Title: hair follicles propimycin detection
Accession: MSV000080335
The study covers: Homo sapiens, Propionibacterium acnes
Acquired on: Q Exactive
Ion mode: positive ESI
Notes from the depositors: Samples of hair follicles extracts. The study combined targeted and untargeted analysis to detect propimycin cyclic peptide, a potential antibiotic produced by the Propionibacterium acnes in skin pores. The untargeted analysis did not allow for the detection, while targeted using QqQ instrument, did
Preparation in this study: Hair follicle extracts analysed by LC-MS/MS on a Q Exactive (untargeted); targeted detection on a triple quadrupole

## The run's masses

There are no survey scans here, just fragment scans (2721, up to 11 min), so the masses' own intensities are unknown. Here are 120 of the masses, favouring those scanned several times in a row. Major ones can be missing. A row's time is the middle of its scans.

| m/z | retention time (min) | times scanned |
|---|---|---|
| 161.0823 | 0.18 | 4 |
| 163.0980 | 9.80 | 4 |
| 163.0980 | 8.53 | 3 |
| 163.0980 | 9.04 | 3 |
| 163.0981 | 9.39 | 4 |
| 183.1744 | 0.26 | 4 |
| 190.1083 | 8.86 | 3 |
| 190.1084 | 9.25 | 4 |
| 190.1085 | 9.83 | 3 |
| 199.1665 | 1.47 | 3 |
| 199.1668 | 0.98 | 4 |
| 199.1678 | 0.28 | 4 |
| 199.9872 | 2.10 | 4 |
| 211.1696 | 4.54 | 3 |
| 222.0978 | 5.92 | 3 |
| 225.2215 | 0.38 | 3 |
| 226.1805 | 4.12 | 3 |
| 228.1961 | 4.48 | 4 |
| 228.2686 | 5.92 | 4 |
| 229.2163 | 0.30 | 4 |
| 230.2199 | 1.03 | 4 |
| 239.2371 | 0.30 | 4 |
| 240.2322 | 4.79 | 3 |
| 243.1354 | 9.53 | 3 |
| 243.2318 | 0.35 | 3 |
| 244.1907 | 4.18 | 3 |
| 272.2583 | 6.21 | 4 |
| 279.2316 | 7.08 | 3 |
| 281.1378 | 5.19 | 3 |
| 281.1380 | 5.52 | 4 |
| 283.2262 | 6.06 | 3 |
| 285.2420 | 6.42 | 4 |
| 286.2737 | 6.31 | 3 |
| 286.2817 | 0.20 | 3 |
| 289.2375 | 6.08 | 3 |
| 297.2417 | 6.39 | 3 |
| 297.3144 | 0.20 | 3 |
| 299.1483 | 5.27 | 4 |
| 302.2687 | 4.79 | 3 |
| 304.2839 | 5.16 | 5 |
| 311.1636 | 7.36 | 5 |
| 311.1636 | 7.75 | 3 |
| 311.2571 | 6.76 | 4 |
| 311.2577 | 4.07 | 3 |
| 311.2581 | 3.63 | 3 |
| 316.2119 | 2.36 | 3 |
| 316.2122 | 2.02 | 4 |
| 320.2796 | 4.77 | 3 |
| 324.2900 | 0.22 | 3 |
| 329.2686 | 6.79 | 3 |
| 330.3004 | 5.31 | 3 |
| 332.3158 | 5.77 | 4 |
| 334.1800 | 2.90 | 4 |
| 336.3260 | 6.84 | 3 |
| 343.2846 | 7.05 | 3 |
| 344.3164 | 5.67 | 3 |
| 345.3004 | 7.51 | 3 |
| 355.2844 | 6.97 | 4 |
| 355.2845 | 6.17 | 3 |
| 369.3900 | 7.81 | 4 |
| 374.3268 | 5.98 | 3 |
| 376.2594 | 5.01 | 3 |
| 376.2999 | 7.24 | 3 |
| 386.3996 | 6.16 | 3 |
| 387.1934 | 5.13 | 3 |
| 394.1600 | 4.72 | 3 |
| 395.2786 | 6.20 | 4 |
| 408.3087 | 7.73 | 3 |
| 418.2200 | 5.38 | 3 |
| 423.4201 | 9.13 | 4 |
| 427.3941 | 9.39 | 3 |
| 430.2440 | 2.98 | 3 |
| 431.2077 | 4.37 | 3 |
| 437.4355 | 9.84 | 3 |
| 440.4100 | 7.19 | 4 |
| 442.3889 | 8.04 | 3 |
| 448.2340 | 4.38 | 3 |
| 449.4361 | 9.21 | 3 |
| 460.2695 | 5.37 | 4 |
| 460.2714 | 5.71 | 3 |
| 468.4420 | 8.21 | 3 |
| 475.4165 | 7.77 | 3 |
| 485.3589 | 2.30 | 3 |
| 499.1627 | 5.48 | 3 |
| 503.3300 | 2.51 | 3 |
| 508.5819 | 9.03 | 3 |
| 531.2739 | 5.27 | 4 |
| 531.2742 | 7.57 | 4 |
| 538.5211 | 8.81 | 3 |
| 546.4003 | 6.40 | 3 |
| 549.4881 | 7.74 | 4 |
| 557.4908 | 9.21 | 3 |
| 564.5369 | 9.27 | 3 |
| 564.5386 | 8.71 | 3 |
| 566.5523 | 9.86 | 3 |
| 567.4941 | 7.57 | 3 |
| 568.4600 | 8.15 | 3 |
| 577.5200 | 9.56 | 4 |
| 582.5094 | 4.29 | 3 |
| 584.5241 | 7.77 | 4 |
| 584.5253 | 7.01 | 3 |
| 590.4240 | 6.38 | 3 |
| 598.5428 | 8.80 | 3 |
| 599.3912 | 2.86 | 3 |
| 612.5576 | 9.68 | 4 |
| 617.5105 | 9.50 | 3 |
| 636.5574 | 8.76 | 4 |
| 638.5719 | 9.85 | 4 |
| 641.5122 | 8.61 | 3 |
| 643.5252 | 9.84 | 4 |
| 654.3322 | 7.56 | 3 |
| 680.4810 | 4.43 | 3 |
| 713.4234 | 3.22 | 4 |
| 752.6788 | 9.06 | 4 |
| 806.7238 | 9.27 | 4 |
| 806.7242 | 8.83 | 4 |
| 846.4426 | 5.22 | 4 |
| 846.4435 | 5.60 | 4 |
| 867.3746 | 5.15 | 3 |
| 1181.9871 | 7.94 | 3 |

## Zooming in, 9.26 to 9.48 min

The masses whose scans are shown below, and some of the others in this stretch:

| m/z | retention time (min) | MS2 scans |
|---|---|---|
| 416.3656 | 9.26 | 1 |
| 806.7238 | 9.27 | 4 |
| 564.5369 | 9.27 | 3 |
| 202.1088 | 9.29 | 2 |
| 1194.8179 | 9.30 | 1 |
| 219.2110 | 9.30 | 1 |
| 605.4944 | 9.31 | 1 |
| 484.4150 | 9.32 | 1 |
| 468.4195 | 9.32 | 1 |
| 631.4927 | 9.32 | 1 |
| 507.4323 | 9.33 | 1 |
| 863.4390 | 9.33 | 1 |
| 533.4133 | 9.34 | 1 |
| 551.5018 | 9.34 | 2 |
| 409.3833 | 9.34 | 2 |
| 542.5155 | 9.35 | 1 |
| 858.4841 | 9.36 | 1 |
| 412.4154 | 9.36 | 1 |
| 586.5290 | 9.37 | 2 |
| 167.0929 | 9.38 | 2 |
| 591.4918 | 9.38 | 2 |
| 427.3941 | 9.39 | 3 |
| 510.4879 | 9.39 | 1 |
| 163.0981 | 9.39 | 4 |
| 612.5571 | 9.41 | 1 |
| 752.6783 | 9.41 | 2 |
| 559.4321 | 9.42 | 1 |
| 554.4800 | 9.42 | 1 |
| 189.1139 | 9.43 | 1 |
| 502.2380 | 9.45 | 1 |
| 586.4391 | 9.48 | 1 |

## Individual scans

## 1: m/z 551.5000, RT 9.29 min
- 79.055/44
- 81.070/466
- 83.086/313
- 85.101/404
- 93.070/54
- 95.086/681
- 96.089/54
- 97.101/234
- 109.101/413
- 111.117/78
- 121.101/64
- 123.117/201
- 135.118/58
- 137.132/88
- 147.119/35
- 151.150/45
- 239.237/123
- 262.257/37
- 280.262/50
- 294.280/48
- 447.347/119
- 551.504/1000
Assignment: The ion is C35H67O4+. Class: Glycerolipids.
Assigned peaks: 79.055 = C6H7+ | 81.070 = C6H9+ | 83.086 = C6H11+ | 85.101 = C6H13+ | 93.070 = C7H9+ | 95.086 = C7H11+ | 97.101 = C7H13+ | 109.101 = C8H13+ | 111.117 = C8H15+ | 137.132 = C10H17+ | 239.237 = C16H31O+ | 551.504 = precursor

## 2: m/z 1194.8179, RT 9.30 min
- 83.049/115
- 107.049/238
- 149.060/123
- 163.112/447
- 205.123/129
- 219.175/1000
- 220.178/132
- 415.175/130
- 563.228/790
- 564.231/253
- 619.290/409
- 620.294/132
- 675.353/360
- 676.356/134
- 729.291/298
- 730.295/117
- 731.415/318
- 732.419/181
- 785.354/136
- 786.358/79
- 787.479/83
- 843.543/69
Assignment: Likely Antioxidant 1010, CC(C)(C)c1cc(CCC(=O)OCC(COC(=O)CCc2cc(C(C)(C)C)c(O)c(C(C)(C)C)c2)(COC(=O)CCc2cc(C(C)(C)C)c(O)c(C(C)(C)C)c2)COC(=O)CCc2cc(C(C)(C)C)c(O)c(C(C)(C)C)c2)cc(C(C)(C)C)c1O (C73H108O12, [M+NH4]+).
Assigned peaks: 83.049 = C5H7O+ | 107.049 = C7H7O+ hydroxybenzyl | 149.060 = C9H9O2+ | 163.112 = C11H15O+ | 205.123 = C13H17O2+ | 219.175 = C15H23O+ (piece *Cc1cc(C(C)(C)C)c(O)c(C(C)(C)C)c1) | 415.175 = C23H27O7+ | 675.353 = C40H51O9+ | 729.291 = C41H45O12+ | 731.415 = C44H59O9+ | 732.419 = C44H60O9+• | 785.354 = C45H53O12+ | 787.479 = C48H67O9+ | 843.543 = C52H75O9+
Possible structures for C73H108O12 [M+NH4]+ (probability): Antioxidant 1010, CC(C)(C)c1cc(CCC(=O)OCC(COC(=O)CCc2cc(C(C)(C)C)c(O)c(C(C)(C)C)c2)(COC(=O)CCc2cc(C(C)(C)C)c(O)c(C(C)(C)C)c2)COC(=O)CCc2cc(C(C)(C)C)c(O)c(C(C)(C)C)c2)cc(C(C)(C)C)c1O: 0.83 | none of these: 0.17

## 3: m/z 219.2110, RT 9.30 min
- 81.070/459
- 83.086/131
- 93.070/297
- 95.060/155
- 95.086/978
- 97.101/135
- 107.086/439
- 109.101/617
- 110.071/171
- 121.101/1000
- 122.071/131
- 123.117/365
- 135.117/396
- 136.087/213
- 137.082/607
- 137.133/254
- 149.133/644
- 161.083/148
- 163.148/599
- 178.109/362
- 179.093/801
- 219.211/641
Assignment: Tentative composition C16H27+.
Assigned peaks: 81.070 = C6H9+ | 83.086 = C6H11+ | 93.070 = C7H9+ | 95.086 = C7H11+ | 97.101 = C7H13+ | 107.086 = C8H11+ | 109.101 = C8H13+ | 137.133 = C10H17+ (loss of C6H10) | 163.148 = C12H19+ (loss of C4H8) | 219.211 = precursor

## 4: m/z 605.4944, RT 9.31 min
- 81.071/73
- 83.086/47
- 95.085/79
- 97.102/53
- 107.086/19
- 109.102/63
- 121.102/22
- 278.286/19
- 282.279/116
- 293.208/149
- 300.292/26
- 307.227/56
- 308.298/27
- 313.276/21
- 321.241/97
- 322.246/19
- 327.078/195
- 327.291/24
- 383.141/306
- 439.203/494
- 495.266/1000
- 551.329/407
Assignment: Low-mass fragments fit 97.102 C7H13+, 95.085 C7H11+, 81.071 C6H9+. No formula scored well. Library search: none.

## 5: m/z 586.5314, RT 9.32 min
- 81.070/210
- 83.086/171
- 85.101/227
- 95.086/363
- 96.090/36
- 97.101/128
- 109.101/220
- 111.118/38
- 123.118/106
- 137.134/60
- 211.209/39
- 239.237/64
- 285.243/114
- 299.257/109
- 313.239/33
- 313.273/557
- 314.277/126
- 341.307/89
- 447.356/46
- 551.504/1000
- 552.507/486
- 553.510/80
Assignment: Low-mass fragments fit 109.101 C8H13+, 97.101 C7H13+, 95.086 C7H11+, 85.101 C6H13+, 83.086 C6H11+, 81.070 C6H9+. No formula scored well. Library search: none.

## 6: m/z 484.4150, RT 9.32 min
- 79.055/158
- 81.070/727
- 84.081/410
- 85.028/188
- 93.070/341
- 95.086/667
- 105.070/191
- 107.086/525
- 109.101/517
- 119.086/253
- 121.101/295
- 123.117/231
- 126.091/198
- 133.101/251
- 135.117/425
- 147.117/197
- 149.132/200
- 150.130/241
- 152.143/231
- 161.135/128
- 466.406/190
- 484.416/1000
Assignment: The ion is C32H54NO2+. Class: Prenol lipids.
Assigned peaks: 79.055 = C6H7+ | 81.070 = C6H9+ | 84.081 = C5H10N+ | 85.028 = C4H5O2+ | 93.070 = C7H9+ | 95.086 = C7H11+ | 105.070 = C8H9+ | 107.086 = C8H11+ | 109.101 = C8H13+ | 119.086 = C9H11+ | 126.091 = C7H12NO+ | 133.101 = C10H13+ | 147.117 = C11H15+ | 152.143 = C10H18N+ | 466.406 = C32H52NO+ (loss of H2O) | 484.416 = precursor

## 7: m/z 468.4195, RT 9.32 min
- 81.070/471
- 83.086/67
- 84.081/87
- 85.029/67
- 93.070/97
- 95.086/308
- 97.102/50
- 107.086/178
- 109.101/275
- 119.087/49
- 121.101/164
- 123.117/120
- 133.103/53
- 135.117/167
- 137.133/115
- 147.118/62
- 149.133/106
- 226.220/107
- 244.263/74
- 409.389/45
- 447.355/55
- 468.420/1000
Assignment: Tentative composition C32H54NO+.
Assigned peaks: 81.070 = C6H9+ | 83.086 = C6H11+ | 84.081 = C5H10N+ | 93.070 = C7H9+ | 95.086 = C7H11+ | 107.086 = C8H11+ | 109.101 = C8H13+ | 137.133 = C10H17+ | 244.263 = C15H34NO+ | 468.420 = precursor
Possible structures for C32H53NO [M+H]+ (probability): C=C(C)C1CCC2(C)CCC3(C)C(CCC4C5(C)CCC(NC(C)=O)C(C)(C)C5CCC43C)C12 (in silico): 0.07 | CC(=O)N(CC=C(C)CCC=C(C)CCC=C(C)C)CC=C(C)CCC=C(C)CCC=C(C)C: 0.04 | none of these: 0.89

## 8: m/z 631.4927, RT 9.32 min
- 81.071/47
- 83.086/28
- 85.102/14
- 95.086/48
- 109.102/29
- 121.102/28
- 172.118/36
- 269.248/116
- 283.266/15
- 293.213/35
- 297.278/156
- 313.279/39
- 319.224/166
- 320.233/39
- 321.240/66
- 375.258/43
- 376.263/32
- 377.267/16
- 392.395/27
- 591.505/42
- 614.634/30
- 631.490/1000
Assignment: Likely formula C37H68O6 ([M+Na]+, ion C37H68NaO6+). This scan alone may not settle the call.
Assigned peaks: 81.071 = C6H9+ | 83.086 = C6H11+ | 85.102 = C6H13+ | 95.086 = C7H11+ | 269.248 = C17H33O2+ | 297.278 = C19H37O2+ | 319.224 = C18H32NaO3+ | 321.240 = C18H34NaO3+ | 377.267 = C21H38NaO4+ | 631.490 = precursor

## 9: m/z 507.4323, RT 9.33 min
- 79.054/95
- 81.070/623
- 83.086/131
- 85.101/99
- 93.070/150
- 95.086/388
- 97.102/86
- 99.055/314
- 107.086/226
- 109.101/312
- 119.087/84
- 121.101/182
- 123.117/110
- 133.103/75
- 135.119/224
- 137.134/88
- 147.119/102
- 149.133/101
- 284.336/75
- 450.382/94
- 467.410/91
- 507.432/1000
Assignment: Low-mass fragments fit 109.101 C8H13+, 107.086 C8H11+, 99.055 C4H7N2O+, 95.086 C7H11+, 93.070 C7H9+, 85.101 C6H13+, 83.086 C6H11+, 81.070 C6H9+, 79.054 C6H7+. Ranked ion formulas (unconfirmed): C34H55N2O+ 0.11. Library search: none.

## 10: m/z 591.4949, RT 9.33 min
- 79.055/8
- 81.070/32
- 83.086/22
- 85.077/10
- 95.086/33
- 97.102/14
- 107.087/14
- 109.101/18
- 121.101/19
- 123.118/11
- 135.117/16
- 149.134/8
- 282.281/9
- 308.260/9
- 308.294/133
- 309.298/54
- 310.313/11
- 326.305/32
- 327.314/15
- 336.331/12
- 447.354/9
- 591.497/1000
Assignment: The ion is C35H68NaO5+. Another ion of the same compound would help confirm this.

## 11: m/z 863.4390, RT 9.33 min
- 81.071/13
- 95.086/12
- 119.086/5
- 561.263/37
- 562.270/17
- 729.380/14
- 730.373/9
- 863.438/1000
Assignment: Tentative composition C43H68NaO16+. This scan alone may not settle the call.

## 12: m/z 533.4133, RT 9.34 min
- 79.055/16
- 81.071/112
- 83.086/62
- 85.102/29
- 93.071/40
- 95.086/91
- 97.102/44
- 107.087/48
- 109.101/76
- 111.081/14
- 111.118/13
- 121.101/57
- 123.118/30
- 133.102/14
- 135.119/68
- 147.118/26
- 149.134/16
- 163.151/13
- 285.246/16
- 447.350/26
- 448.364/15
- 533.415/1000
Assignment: Low-mass fragments fit 111.118 C8H15+, 111.081 C7H11O+, 109.101 C8H13+, 95.086 C7H11+, 85.102 C6H13+, 83.086 C6H11+, 79.055 C6H7+. No formula scored well. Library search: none.

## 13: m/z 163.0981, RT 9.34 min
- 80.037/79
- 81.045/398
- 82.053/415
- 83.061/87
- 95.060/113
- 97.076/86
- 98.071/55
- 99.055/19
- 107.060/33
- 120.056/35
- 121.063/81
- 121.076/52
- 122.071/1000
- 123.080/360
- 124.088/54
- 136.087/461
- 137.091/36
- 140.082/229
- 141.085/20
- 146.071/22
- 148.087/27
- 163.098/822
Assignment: The ion is C8H11N4+.
Assigned peaks: 81.045 = C4H5N2+ (loss of C4H6N2) | 83.061 = C4H7N2+ (loss of C4H4N2) | 95.060 = C5H7N2+ (loss of C3H4N2) | 97.076 = C5H9N2+ (loss of C3H2N2) | 98.071 = C4H8N3+ (loss of C4H3N) | 121.076 = C7H9N2+ (loss of CH2N2) | 122.071 = C6H8N3+ (loss of C2H3N) | 123.080 = C6H9N3+• | 136.087 = C7H10N3+ (loss of HCN) | 163.098 = precursor

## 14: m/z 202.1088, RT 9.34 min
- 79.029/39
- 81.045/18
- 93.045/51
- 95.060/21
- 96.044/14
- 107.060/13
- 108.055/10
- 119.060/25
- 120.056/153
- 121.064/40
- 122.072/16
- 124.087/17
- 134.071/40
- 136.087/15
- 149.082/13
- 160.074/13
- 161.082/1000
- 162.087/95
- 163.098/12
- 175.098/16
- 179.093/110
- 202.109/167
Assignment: The ion is C10H12N5+.
Assigned peaks: 93.045 = C5H5N2+ | 120.056 = C6H6N3+ (loss of C4H6N2) | 134.071 = C7H8N3+ (loss of C3H4N2) | 161.082 = C8H9N4+ (loss of C2H3N) | 202.109 = precursor

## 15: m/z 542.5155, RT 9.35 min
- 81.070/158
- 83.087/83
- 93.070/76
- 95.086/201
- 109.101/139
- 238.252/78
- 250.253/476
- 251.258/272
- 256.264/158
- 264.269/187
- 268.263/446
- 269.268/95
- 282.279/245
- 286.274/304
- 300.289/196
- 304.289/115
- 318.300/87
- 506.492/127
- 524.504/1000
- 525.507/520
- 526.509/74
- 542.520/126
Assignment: Likely formula C33H67NO4 ([M+H]+, ion C33H68NO4+). Class: Sphingolipids.
Assigned peaks: 81.070 = C6H9+ | 83.087 = C6H11+ | 93.070 = C7H9+ | 95.086 = C7H11+ | 109.101 = C8H13+ | 238.252 = C16H32N+ | 250.253 = C17H32N+ | 256.264 = C16H34NO+ | 264.269 = C18H34N+ | 268.263 = C17H34NO+ | 282.279 = C18H36NO+ | 286.274 = C17H36NO2+ | 300.289 = C18H38NO2+ | 318.300 = C18H40NO3+ | 506.492 = C33H64NO2+ (loss of 2 H2O) | 524.504 = C33H66NO3+ (loss of H2O) | 542.520 = precursor

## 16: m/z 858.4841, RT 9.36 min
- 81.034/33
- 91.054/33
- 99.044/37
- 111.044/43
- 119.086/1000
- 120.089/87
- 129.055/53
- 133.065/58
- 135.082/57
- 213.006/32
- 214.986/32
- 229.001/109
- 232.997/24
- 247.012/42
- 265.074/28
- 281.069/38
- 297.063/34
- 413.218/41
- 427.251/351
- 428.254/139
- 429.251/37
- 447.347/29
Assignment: Tentative composition C43H72NO16+. Another ion of the same compound would help confirm this.
Assigned peaks: 111.044 = C6H7O2+ | 119.086 = C9H11+ | 129.055 = C6H9O3+ | 133.065 = C9H9O+ | 413.218 = C21H33O8+ | 427.251 = C29H33NO2+•

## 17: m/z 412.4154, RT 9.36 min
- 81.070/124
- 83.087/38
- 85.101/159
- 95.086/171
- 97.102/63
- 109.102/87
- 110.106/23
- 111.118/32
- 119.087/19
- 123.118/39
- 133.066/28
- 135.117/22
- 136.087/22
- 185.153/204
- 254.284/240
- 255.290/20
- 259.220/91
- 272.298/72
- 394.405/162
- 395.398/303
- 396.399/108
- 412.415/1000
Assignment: Tentative composition C26H54NO2+.
Assigned peaks: 81.070 = C6H9+ | 83.087 = C6H11+ | 85.101 = C6H13+ | 95.086 = C7H11+ | 97.102 = C7H13+ | 185.153 = C11H21O2+ | 254.284 = C17H36N+ | 394.405 = C26H52NO+ (loss of H2O) | 412.415 = precursor
Possible structures for C26H53NO2 [M+H]+ (probability): NAE 24:0, CCCCCCCCCCCCCCCCCCCCCCCC(=O)NCCO: 0.25 | none of these: 0.75

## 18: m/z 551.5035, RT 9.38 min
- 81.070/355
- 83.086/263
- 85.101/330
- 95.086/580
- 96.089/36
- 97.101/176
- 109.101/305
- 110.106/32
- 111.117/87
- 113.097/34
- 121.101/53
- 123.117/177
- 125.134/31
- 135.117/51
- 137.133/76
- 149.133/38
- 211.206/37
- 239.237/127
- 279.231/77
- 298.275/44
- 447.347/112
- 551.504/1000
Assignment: Tentative composition C35H67O4+. Class: Glycerolipids.
Assigned peaks: 81.070 = C6H9+ | 83.086 = C6H11+ | 85.101 = C6H13+ | 95.086 = C7H11+ | 97.101 = C7H13+ | 109.101 = C8H13+ | 111.117 = C8H15+ | 137.133 = C10H17+ | 211.206 = C14H27O+ | 239.237 = C16H31O+ | 279.231 = C18H31O2+ | 551.504 = precursor

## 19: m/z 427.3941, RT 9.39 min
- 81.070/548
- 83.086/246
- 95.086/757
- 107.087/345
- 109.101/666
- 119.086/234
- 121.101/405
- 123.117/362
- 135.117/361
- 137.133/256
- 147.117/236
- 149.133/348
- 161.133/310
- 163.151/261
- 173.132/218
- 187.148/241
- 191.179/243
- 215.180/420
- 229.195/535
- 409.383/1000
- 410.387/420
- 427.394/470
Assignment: Likely formula C30H50O ([M+H]+, ion C30H51O+).
Assigned peaks: 81.070 = C6H9+ | 83.086 = C6H11+ | 95.086 = C7H11+ | 109.101 = C8H13+ | 119.086 = C9H11+ | 137.133 = C10H17+ | 147.117 = C11H15+ | 161.133 = C12H17+ | 173.132 = C13H17+ | 187.148 = C14H19+ | 191.179 = C14H23+ | 215.180 = C16H23+ | 229.195 = C17H25+ | 409.383 = C30H49+ (loss of H2O) | 427.394 = precursor
Possible structures for C30H50O [M+H]+ (probability): Citrostadienol, CC=C(CCC(C)C1CCC2C3=CCC4C(C)C(O)CCC4(C)C3CCC21C)C(C)C: 0.14 | obtusifoliol, C=C(CCC(C)C1CCC2(C)C3=C(CCC12C)C1(C)CCC(O)C(C)C1CC3)C(C)C: 0.07 | none of these: 0.79

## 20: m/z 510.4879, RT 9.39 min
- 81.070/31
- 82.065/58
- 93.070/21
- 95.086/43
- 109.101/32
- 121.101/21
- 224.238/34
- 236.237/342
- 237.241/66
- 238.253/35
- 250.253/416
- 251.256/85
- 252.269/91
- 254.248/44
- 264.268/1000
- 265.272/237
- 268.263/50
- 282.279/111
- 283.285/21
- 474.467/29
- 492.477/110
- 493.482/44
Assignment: [M+H]+ of Cer 32:1;O2, C32H63NO3 (rule-based lipid annotation). Sum composition; the individual chains are not resolved.
Assigned peaks: 82.065 = C5H8N+ | 95.086 = C7H11+ | 236.237 = C16H30N+ | 250.253 = C17H32N+ | 252.269 = C17H34N+ | 254.248 = C16H32NO+ | 264.268 = C18H34N+ | 268.263 = C17H34NO+ | 282.279 = C18H36NO+ | 492.477 = C32H62NO2+ (loss of H2O)

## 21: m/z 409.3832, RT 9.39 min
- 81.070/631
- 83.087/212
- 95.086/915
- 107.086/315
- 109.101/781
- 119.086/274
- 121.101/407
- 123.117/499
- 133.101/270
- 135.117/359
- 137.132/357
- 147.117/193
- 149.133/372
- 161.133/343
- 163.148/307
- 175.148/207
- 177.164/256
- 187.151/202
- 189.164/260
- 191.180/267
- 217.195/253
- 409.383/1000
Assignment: Comes out with scan 19, and together they fit one molecule, C30H50O, as [M+H]+ there and [M+H-H2O]+ here. The ion is then C30H49+.
Assigned peaks: 81.070 = C6H9+ | 83.087 = C6H11+ | 95.086 = C7H11+ | 107.086 = C8H11+ | 109.101 = C8H13+ | 119.086 = C9H11+ | 133.101 = C10H13+ | 137.132 = C10H17+ | 147.117 = C11H15+ | 161.133 = C12H17+ | 163.148 = C12H19+ | 175.148 = C13H19+ | 177.164 = C13H21+ | 189.164 = C14H21+ | 191.180 = C14H23+ | 217.195 = C16H25+ | 409.383 = precursor

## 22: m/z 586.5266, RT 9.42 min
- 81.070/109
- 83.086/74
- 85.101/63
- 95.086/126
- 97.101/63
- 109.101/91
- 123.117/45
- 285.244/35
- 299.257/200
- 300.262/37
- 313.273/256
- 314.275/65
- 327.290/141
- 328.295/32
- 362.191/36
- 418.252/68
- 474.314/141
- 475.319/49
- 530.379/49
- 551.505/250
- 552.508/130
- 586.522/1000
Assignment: Low-mass fragments fit 109.101 C8H13+, 97.101 C7H13+, 95.086 C7H11+, 85.101 C6H13+, 83.086 C6H11+, 81.070 C6H9+. No formula scored well. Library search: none.

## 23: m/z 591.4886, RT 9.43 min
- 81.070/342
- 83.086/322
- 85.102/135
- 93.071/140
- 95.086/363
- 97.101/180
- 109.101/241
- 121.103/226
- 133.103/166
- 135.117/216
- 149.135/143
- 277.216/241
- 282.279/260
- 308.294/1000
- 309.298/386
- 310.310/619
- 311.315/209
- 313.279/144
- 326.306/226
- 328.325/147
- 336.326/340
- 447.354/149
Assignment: Low-mass fragments fit 109.101 C8H13+, 97.101 C7H13+, 95.086 C7H11+, 93.071 C7H9+, 85.102 C6H13+, 83.086 C6H11+, 81.070 C6H9+. No formula scored well. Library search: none.

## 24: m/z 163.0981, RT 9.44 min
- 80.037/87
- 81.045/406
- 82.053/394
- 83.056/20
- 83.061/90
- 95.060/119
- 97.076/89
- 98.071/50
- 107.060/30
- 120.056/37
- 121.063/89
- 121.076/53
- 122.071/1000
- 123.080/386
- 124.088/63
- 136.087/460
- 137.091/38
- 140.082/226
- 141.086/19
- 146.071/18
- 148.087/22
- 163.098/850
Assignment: The ion is C8H11N4+.
Assigned peaks: 81.045 = C4H5N2+ (loss of C4H6N2) | 83.061 = C4H7N2+ (loss of C4H4N2) | 95.060 = C5H7N2+ (loss of C3H4N2) | 97.076 = C5H9N2+ (loss of C3H2N2) | 98.071 = C4H8N3+ (loss of C4H3N) | 121.076 = C7H9N2+ (loss of CH2N2) | 122.071 = C6H8N3+ (loss of C2H3N) | 123.080 = C6H9N3+• | 136.087 = C7H10N3+ (loss of HCN) | 163.098 = precursor

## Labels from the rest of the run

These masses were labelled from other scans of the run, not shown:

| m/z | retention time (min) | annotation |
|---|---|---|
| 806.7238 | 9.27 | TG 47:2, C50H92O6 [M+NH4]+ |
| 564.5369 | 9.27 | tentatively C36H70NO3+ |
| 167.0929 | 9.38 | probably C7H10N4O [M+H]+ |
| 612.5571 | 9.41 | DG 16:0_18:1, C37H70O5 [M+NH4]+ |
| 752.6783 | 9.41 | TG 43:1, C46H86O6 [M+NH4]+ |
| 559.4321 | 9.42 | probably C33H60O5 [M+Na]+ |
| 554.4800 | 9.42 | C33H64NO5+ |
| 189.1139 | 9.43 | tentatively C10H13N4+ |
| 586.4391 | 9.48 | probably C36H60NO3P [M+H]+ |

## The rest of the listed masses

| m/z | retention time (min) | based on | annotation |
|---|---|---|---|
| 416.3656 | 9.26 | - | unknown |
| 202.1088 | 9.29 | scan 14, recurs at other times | C10H12N5+ (perhaps background, or a peak's tail) |
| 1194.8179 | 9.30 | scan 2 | likely Antioxidant 1010, C73H108O12 [M+NH4]+, usually a lab contaminant |
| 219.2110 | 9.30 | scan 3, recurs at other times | tentatively C16H27+ (perhaps background, or a peak's tail) |
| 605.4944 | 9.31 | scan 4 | unknown |
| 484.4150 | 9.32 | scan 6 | C32H54NO2+ |
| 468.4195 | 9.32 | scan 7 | tentatively C32H54NO+ |
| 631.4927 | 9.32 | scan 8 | probably C37H68O6 [M+Na]+ |
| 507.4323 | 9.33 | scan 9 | unknown |
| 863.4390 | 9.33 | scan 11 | tentatively C43H68NaO16+ |
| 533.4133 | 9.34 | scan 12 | unknown |
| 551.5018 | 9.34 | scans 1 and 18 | C35H67O4+ |
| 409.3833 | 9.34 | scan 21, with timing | probably [M+H-H2O]+ of the molecule that gives 427.3941 (C30H50O) |
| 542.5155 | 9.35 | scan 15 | probably C33H67NO4 [M+H]+ |
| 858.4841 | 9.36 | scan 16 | tentatively C43H72NO16+ |
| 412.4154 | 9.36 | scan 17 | tentatively C26H54NO2+ |
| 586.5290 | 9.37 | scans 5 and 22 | unknown |
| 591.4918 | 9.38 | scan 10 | probably C35H68NaO5+ |
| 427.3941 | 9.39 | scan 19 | probably C30H50O [M+H]+ |
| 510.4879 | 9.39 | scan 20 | Cer 32:1;O2, C32H63NO3 [M+H]+ |
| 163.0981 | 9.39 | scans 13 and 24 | C8H11N4+ |
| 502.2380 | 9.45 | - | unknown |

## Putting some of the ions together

- At 9.39 min, 2 masses probably come from one molecule, C30H50O: 427.3941 [M+H]+ and 409.3833 [M+H-H2O]+.